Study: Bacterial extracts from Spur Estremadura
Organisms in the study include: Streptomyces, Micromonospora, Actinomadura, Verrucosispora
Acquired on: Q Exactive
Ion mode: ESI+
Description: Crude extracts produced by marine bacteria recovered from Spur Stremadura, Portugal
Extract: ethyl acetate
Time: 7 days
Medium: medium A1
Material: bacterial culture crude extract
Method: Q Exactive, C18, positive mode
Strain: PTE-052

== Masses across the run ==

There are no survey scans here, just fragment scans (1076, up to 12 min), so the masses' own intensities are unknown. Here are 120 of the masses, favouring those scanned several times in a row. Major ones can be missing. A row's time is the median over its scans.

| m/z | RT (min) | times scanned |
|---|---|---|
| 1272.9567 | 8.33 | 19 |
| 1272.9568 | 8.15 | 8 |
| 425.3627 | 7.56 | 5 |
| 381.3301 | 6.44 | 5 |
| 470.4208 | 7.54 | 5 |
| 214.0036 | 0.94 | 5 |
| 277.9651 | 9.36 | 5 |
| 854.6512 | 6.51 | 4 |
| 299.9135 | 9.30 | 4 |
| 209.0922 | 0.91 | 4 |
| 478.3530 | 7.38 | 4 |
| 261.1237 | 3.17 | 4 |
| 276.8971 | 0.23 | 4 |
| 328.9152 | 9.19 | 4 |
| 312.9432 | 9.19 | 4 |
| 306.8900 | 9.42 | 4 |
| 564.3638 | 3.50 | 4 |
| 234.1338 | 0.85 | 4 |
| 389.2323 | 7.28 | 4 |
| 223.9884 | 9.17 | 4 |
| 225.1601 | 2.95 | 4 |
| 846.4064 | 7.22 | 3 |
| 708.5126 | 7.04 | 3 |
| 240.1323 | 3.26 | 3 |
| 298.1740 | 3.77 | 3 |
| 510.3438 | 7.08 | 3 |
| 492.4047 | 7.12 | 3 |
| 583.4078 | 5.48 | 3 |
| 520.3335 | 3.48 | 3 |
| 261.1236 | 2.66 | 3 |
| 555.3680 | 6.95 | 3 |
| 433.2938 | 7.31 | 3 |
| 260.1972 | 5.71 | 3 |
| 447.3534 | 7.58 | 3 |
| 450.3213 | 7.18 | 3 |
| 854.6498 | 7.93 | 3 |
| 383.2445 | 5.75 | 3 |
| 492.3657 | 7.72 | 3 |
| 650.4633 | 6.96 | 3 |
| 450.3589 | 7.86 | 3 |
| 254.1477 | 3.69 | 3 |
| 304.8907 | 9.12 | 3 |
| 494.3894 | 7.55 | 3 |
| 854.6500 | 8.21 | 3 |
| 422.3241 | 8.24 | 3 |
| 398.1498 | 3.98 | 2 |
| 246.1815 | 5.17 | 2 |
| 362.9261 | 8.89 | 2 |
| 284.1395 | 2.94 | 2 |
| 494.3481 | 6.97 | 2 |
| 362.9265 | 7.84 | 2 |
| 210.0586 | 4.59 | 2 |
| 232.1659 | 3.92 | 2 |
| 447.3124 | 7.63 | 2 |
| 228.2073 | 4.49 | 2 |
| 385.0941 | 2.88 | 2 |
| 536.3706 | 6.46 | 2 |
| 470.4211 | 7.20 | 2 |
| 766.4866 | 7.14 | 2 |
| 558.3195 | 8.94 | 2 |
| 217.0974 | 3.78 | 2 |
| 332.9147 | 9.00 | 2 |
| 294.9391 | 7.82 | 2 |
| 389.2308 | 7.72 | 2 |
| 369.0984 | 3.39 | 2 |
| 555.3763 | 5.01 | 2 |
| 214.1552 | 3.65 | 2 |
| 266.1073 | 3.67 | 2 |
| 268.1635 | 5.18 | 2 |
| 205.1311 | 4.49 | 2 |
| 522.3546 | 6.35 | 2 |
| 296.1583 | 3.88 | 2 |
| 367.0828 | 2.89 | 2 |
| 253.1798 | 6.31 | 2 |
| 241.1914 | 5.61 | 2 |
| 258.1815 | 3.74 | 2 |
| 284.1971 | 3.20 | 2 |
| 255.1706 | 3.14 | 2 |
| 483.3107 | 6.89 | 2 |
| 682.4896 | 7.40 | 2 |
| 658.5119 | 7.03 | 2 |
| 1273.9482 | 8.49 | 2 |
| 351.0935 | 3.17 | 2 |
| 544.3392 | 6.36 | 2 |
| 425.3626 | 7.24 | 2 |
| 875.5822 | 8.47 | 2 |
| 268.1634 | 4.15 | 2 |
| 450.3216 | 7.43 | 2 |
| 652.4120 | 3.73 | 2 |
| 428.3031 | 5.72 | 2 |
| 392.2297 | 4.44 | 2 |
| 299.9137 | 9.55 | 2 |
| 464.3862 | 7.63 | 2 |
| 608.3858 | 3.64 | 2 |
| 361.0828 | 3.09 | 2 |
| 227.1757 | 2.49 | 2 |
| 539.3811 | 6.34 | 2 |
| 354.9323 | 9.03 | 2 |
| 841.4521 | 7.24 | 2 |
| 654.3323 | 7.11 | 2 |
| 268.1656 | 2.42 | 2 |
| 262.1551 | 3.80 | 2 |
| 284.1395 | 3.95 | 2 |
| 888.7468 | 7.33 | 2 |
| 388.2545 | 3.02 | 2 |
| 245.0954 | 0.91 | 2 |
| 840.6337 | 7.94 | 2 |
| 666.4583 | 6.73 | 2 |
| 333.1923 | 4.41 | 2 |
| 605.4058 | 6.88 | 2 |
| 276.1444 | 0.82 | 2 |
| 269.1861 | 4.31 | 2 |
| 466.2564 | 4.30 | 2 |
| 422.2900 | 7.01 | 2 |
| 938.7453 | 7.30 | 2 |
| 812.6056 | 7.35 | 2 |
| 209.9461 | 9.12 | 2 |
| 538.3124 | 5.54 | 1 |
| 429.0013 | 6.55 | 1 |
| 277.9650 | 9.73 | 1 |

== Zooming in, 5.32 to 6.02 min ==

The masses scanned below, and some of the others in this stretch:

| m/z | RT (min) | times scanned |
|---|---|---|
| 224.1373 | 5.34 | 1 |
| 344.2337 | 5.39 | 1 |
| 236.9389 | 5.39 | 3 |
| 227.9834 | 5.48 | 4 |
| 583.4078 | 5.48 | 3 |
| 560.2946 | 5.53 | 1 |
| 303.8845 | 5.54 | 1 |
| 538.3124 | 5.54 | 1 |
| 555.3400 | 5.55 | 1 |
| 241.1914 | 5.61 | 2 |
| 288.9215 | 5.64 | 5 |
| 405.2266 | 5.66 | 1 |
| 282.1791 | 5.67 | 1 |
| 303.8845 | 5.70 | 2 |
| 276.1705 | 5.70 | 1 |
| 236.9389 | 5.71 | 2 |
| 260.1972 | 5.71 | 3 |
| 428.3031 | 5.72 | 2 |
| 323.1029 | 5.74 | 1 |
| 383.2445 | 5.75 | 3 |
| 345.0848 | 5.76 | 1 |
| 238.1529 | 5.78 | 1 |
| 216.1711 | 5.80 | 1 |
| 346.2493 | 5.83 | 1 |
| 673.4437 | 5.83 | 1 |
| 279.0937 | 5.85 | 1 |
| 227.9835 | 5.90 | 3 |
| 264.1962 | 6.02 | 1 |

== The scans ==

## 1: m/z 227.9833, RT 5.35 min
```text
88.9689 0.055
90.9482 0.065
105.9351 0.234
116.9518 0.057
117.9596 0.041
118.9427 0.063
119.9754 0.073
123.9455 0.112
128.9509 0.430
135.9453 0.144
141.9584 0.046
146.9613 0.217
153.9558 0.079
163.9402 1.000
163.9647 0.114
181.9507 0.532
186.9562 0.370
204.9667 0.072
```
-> Likely inorganic or metal-containing ion.

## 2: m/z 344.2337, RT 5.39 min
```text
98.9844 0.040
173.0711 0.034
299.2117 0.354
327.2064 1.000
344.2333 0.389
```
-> Likely formula C20H29N3O2 ([M+H]+, ion C20H30N3O2+).
Peaks: 299.2117: C19H27N2O+ (loss of CH3NO) | 327.2064: C20H27N2O2+ (loss of NH3) | 344.2333: C20H30N3O2+ precursor

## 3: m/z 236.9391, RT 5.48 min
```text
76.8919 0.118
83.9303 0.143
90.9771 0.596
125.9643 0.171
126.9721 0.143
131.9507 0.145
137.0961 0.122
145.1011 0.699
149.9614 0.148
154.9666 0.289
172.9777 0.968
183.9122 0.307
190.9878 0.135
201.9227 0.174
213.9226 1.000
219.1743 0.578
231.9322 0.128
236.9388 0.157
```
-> Likely inorganic or metal-containing ion.

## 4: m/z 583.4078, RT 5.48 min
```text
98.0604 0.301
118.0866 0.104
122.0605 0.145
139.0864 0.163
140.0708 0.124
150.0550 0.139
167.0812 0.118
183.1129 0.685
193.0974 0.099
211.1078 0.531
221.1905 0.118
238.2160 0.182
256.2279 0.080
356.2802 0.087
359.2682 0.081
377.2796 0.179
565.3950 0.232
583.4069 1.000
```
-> Tentative composition C30H55N4O7+.
Peaks: 98.0604: C5H8NO+ | 118.0866: C5H12NO2+ | 122.0605: C7H8NO+ | 139.0864: C7H11N2O+ | 140.0708: C7H10NO2+ | 150.0550: C8H8NO2+ | 167.0812: C8H11N2O2+ | 183.1129: C9H15N2O2+ | 193.0974: C10H13N2O2+ | 211.1078: C10H15N2O3+ | 221.1905: C15H25O+ | 238.2160: C15H28NO+ | 256.2279: C15H30NO2+ | 356.2802: C20H38NO4+ | 359.2682: C22H35N2O2+ | 377.2796: C22H37N2O3+ | 565.3950: C30H53N4O6+ (loss of H2O) | 583.4069: C30H55N4O7+ precursor

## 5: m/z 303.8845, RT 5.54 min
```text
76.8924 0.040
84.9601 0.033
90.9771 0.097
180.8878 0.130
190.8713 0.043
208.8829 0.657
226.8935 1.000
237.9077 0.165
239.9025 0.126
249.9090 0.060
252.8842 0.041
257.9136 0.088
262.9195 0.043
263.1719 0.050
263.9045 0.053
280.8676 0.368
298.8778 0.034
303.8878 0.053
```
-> Likely inorganic or metal-containing ion.

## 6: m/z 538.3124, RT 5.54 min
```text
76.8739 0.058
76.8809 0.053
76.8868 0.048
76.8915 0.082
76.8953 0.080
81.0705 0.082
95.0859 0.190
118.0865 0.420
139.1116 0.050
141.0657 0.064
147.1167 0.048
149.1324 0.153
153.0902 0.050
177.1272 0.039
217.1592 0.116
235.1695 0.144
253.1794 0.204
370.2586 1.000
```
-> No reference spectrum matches. Tentative formulas, best first: C27H44N3O8+, score 0.30. Fragments with one fitting formula: 149.1324 C11H17+, 141.0657 C6H9N2O2+, 118.0865 C5H12NO2+, 95.0859 C7H11+, 81.0705 C6H9+.

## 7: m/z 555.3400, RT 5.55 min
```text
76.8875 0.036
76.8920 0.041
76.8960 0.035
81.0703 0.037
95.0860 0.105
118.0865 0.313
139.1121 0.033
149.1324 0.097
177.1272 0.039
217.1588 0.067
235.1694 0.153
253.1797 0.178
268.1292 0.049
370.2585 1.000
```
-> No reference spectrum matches. No formula scored well. Fragments with one fitting formula: 149.1324 C11H17+, 118.0865 C5H12NO2+, 95.0860 C7H11+.

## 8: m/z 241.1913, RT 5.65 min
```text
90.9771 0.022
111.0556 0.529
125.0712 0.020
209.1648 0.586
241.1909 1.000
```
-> Tentative composition C13H25N2O2+.
Peaks: 111.0556: C5H7N2O+ (loss of C8H18O) | 209.1648: C12H21N2O+ (loss of CH4O) | 241.1909: C13H25N2O2+ precursor

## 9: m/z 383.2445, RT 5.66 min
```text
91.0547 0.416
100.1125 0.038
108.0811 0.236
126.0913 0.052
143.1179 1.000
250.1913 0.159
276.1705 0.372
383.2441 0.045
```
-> Likely 1-benzyl-3-[6-(benzylcarbamoylamino)hexyl]urea, O=C(NCCCCCCNC(=O)NCc1ccccc1)NCc1ccccc1 (C22H30N4O2, [M+H]+).
Peaks: 91.0547: C7H7+ benzyl/tropylium | 108.0811: C7H10N+ (piece *NCc1ccccc1) | 126.0913: C7H12NO+ | 143.1179: C7H15N2O+ | 250.1913: C14H24N3O+ (piece *NCCCCCCNC(=O)NCc1ccccc1) | 276.1705: C15H22N3O2+ (piece *C(=O)NCCCCCCNC(=O)NCc1ccccc1) | 383.2441: C22H31N4O2+ precursor
Candidates for C22H30N4O2 [M+H]+, with the chance of each: 1-benzyl-3-[6-(benzylcarbamoylamino)hexyl]urea, O=C(NCCCCCCNC(=O)NCc1ccccc1)NCc1ccccc1: 0.74 | other: 0.26

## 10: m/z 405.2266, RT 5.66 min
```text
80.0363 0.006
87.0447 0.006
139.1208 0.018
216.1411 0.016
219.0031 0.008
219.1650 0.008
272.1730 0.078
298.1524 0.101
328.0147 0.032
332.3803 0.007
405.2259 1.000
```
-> Elutes with scan 9, and the two masses fit one molecule, C22H30N4O2, as [M+H]+ there and [M+Na]+ here. So this ion is probably C22H30N4NaO2+.
Peaks: 87.0447: C4H7O2+ | 139.1208: C6H16N2Na+ | 272.1730: C14H23N3NaO+ (loss of C8H7NO) | 298.1524: C15H21N3NaO2+ (loss of C7H9N) | 405.2259: C22H30N4NaO2+ precursor
Candidates for C22H30N4O2 [M+Na]+, with the chance of each: 1-benzyl-3-[6-(benzylcarbamoylamino)hexyl]urea, O=C(NCCCCCCNC(=O)NCc1ccccc1)NCc1ccccc1: 0.13 | Cc1ccc(NC(=O)NCCCCCCNC(=O)Nc2ccc(C)cc2)cc1: 0.11 | other: 0.76

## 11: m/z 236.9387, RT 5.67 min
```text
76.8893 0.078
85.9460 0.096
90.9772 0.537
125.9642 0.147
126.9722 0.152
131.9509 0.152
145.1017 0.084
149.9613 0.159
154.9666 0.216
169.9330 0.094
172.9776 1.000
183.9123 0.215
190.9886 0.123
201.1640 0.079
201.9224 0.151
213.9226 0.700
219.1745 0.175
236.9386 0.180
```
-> Likely inorganic or metal-containing ion.

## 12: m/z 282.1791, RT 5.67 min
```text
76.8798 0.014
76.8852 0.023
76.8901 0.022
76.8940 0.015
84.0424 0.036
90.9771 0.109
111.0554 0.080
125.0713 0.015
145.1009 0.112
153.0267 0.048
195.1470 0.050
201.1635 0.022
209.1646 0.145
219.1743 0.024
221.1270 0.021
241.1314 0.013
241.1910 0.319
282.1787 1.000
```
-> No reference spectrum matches. No formula scored well. Fragments with one fitting formula: 145.1009 C11H13+.

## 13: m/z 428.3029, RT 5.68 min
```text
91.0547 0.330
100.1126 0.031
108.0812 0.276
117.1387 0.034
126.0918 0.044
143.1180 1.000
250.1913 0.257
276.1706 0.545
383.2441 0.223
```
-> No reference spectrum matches. Tentative formulas, best first: C24H38N5O2+, score 0.25. Mass differences fit C2H7N to 383.2441. Fragments with one fitting formula: 143.1180 C7H15N2O+, 108.0812 C7H10N+, 91.0547 C7H7+. Possible markers: 91.0547 (benzyl or tropylium).

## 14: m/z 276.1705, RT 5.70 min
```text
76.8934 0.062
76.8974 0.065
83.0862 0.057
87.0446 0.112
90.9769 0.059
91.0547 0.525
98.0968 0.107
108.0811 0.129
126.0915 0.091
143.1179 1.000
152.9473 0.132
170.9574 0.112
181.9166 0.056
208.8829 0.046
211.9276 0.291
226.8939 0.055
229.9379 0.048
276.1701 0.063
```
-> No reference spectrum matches. Tentative formulas, best first: C15H22N3O2+, score 0.31. Fragments with one fitting formula: 126.0915 C7H12NO+, 108.0811 C7H10N+, 98.0968 C6H12N+, 91.0547 C7H7+, 87.0446 C4H7O2+, 83.0862 C6H11+. Possible markers: 91.0547 (benzyl or tropylium).

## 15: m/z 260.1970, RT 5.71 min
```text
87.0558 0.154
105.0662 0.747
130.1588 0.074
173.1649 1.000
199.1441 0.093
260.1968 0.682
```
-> Level 4: C12H25N3O3 | [M+H]+.
Peaks: 87.0558: C3H7N2O+ (loss of C9H19NO2) | 105.0662: C3H9N2O2+ (loss of C9H17NO) | 130.1588: C8H20N+ (loss of C4H6N2O3) | 173.1649: C9H21N2O+ (loss of C3H5NO2) | 199.1441: C10H19N2O2+ (loss of C2H7NO) | 260.1968: C12H26N3O3+ precursor

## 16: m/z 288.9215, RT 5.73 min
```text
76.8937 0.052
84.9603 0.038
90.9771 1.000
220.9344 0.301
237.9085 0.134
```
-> Likely inorganic or metal-containing ion.

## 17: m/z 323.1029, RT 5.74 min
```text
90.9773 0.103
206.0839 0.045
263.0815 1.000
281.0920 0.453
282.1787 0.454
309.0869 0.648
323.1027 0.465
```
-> Tentatively COC(=O)c1cc2c([nH]c3ccccc32)c(-c2ccc(CO)o2)n1 (C18H14N2O4, [M+H]+).
Peaks: 263.0815: C16H11N2O2+ (loss of C2H4O2) | 281.0920: C16H13N2O3+ (loss of C2H2O) | 309.0869: C17H13N2O4+ (loss of CH2) | 323.1027: C18H15N2O4+ precursor
Candidates for C18H14N2O4 [M+H]+, with the chance of each: COC(=O)c1cc2c([nH]c3ccccc32)c(-c2ccc(CO)o2)n1: 0.61 | other: 0.39

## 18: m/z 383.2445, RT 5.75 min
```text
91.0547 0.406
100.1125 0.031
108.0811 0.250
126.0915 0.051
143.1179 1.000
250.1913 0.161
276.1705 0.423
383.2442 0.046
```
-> Likely 1-benzyl-3-[6-(benzylcarbamoylamino)hexyl]urea, O=C(NCCCCCCNC(=O)NCc1ccccc1)NCc1ccccc1 (C22H30N4O2, [M+H]+).
Peaks: 91.0547: C7H7+ benzyl/tropylium | 108.0811: C7H10N+ (piece *NCc1ccccc1) | 126.0915: C7H12NO+ | 143.1179: C7H15N2O+ | 250.1913: C14H24N3O+ (piece *NCCCCCCNC(=O)NCc1ccccc1) | 276.1705: C15H22N3O2+ (piece *C(=O)NCCCCCCNC(=O)NCc1ccccc1) | 383.2442: C22H31N4O2+ precursor
Candidates for C22H30N4O2 [M+H]+, with the chance of each: 1-benzyl-3-[6-(benzylcarbamoylamino)hexyl]urea, O=C(NCCCCCCNC(=O)NCc1ccccc1)NCc1ccccc1: 0.74 | other: 0.26

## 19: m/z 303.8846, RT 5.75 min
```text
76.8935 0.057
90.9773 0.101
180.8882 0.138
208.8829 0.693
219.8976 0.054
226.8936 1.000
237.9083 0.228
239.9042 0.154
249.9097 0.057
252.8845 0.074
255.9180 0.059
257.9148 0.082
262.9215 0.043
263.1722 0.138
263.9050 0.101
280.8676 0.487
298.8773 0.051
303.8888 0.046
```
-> Likely inorganic or metal-containing ion.

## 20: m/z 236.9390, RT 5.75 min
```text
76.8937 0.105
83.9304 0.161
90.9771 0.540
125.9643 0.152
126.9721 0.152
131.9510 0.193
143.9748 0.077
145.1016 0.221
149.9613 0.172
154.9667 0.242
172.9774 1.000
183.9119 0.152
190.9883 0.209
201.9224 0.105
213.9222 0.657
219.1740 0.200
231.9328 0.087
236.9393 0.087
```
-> Likely inorganic or metal-containing ion.

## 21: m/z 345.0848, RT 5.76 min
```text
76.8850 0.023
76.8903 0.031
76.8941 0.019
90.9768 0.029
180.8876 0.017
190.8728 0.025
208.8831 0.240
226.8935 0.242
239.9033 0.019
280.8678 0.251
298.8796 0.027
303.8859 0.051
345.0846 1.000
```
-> Comes out with scan 17, and together they fit one molecule, C18H14N2O4, as [M+H]+ there and [M+Na]+ here. That would make the ion C18H14N2NaO4+.

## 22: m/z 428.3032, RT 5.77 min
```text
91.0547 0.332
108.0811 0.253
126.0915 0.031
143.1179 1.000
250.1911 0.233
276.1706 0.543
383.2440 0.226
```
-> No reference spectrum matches. No formula scored well. Fragments with one fitting formula: 108.0811 C7H10N+, 91.0547 C7H7+. Possible markers: 91.0547 (benzyl or tropylium).

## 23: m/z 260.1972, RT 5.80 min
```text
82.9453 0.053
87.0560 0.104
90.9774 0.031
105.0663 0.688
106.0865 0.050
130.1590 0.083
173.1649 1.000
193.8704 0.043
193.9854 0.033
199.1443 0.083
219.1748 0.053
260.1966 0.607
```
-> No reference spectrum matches. Tentative formulas, best first: C12H26N3O3+, score 0.74. If right, neutral C12H25N3O3, [M+H]+. Under C12H26N3O3+: fragments: 199.1443 C10H19N2O2+, 173.1649 C9H21N2O+, 130.1590 C8H20N+, 106.0865 C4H12NO2+, 105.0663 C3H9N2O2+, 87.0560 C3H7N2O+.

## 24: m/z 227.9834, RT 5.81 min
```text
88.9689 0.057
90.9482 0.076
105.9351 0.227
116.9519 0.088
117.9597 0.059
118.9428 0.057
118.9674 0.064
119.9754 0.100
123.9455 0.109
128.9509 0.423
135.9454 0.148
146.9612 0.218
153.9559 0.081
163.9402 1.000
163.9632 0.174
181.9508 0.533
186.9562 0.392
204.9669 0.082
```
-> Likely inorganic or metal-containing ion.

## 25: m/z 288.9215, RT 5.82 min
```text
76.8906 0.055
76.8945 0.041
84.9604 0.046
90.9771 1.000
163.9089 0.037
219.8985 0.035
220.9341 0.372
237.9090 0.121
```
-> Likely inorganic or metal-containing ion.

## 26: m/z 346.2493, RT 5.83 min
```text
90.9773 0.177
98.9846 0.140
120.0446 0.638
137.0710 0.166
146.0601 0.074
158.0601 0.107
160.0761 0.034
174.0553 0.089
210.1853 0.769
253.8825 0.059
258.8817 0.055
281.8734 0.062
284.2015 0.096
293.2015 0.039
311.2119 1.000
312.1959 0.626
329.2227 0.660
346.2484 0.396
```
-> The ion is C20H32N3O2+.
Peaks: 120.0446: C7H6NO+ | 137.0710: C7H9N2O+ | 146.0601: C9H8NO+ | 158.0601: C10H8NO+ (loss of C10H24N2O) | 174.0553: C10H8NO2+ (loss of C10H24N2) | 210.1853: C13H24NO+ (loss of C7H8N2O) | 284.2015: C19H26NO+ (loss of CH6N2O) | 311.2119: C20H27N2O+ (loss of H2O + NH3) | 329.2227: C20H29N2O2+ (loss of NH3) | 346.2484: C20H32N3O2+ precursor

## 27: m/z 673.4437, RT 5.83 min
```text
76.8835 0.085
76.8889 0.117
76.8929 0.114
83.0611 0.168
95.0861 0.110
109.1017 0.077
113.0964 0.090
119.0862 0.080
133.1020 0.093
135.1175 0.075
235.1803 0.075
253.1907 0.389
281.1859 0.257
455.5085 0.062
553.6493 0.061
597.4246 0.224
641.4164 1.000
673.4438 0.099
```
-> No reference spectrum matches. No formula scored well. Mass differences fit CH4O to 641.4164. Fragments with one fitting formula: 135.1175 C10H15+, 133.1020 C10H13+, 119.0862 C9H11+, 113.0964 C7H13O+, 109.1017 C8H13+, 95.0861 C7H11+, 83.0611 C4H7N2+.

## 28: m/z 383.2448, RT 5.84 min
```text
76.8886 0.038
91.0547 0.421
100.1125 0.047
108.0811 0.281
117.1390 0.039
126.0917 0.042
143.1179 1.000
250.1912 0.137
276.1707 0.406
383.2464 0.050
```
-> Likely 1-benzyl-3-[6-(benzylcarbamoylamino)hexyl]urea, O=C(NCCCCCCNC(=O)NCc1ccccc1)NCc1ccccc1 (C22H30N4O2, [M+H]+).
Peaks: 91.0547: C7H7+ benzyl/tropylium | 100.1125: C6H14N+ | 108.0811: C7H10N+ (piece *NCc1ccccc1) | 126.0917: C7H12NO+ | 143.1179: C7H15N2O+ | 250.1912: C14H24N3O+ (piece *NCCCCCCNC(=O)NCc1ccccc1) | 276.1707: C15H22N3O2+ (piece *C(=O)NCCCCCCNC(=O)NCc1ccccc1) | 383.2464: C22H31N4O2+ precursor
Candidates for C22H30N4O2 [M+H]+, with the chance of each: 1-benzyl-3-[6-(benzylcarbamoylamino)hexyl]urea, O=C(NCCCCCCNC(=O)NCc1ccccc1)NCc1ccccc1: 0.74 | other: 0.26

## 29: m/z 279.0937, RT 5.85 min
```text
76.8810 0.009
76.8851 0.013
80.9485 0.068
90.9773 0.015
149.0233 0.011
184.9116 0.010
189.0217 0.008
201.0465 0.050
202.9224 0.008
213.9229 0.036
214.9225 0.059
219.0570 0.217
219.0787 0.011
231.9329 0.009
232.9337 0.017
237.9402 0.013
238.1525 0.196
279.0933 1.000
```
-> Tentative composition C18H16OP+. A better scan would help confirm this.

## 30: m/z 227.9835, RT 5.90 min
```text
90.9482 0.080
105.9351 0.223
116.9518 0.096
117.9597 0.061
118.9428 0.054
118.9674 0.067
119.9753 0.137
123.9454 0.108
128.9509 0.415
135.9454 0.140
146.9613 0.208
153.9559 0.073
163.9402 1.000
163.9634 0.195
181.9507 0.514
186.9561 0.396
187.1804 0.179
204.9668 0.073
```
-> Likely inorganic or metal-containing ion.

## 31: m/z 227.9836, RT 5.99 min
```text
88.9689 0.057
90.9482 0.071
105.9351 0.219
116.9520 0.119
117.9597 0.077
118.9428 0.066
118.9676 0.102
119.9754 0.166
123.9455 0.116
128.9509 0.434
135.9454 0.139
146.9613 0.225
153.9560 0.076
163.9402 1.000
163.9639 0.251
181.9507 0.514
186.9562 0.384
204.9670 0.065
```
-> Likely inorganic or metal-containing ion.

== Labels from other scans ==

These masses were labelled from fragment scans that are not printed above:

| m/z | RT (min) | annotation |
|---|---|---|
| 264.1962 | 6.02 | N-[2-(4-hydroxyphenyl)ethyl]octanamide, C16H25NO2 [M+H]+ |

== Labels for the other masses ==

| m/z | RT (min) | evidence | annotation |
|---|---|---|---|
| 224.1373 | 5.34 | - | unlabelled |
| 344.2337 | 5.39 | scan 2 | probably C20H29N3O2 [M+H]+ |
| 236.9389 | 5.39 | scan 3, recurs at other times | probably an inorganic or metal-containing ion (perhaps background, or a peak's tail) |
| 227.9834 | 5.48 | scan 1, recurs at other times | probably an inorganic or metal-containing ion (perhaps background, or a peak's tail) |
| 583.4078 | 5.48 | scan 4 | tentatively C30H55N4O7+ |
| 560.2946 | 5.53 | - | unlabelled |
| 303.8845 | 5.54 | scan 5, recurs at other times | probably an inorganic or metal-containing ion (perhaps background, or a peak's tail) |
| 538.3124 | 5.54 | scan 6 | unlabelled |
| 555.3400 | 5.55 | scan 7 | unlabelled |
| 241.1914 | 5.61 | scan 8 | tentatively C13H25N2O2+ |
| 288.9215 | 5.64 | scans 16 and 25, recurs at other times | probably an inorganic or metal-containing ion (perhaps background, or a peak's tail) |
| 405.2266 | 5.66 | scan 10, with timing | probably [M+Na]+ of the molecule that gives 383.2445 (C22H30N4O2), usually a lab contaminant |
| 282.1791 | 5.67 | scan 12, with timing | probably [M+Na]+ of the molecule that gives 260.1972 (C12H25N3O3) |
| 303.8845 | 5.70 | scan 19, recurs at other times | probably an inorganic or metal-containing ion (perhaps background, or a peak's tail) |
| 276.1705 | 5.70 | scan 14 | unlabelled |
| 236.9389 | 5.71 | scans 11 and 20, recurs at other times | probably an inorganic or metal-containing ion (perhaps background, or a peak's tail) |
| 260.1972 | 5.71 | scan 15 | probably C12H25N3O3 [M+H]+ |
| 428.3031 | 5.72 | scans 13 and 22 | unlabelled |
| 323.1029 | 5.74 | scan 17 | tentatively COC(=O)c1cc2c([nH]c3ccccc32)c(-c2ccc(CO)o2)n1, C18H14N2O4 [M+H]+ |
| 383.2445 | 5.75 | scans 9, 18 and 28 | likely 1-benzyl-3-[6-(benzylcarbamoylamino)hexyl]urea, C22H30N4O2 [M+H]+, usually a lab contaminant |
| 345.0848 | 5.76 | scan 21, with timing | probably [M+Na]+ of the molecule that gives 323.1029 (C18H14N2O4) |
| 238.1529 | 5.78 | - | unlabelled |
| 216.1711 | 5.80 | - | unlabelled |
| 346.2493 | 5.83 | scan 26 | C20H32N3O2+ |
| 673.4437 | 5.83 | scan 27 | unlabelled |
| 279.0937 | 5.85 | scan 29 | tentatively C18H16OP+ |
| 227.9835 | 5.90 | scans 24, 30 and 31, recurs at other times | probably an inorganic or metal-containing ion (perhaps background, or a peak's tail) |

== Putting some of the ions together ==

- At 5.71 min, 2 masses probably come from one molecule, C12H25N3O3: 260.1972 [M+H]+ and 282.1791 [M+Na]+.
- At 5.74 min, 2 masses probably come from one molecule, tentatively COC(=O)c1cc2c([nH]c3ccccc32)c(-c2ccc(CO)o2)n1 (C18H14N2O4): 323.1029 [M+H]+ and 345.0848 [M+Na]+.
- At 5.75 min, 2 masses probably come from one molecule, likely 1-benzyl-3-[6-(benzylcarbamoylamino)hexyl]urea (C22H30N4O2), usually a lab contaminant: 383.2445 [M+H]+ and 405.2266 [M+Na]+.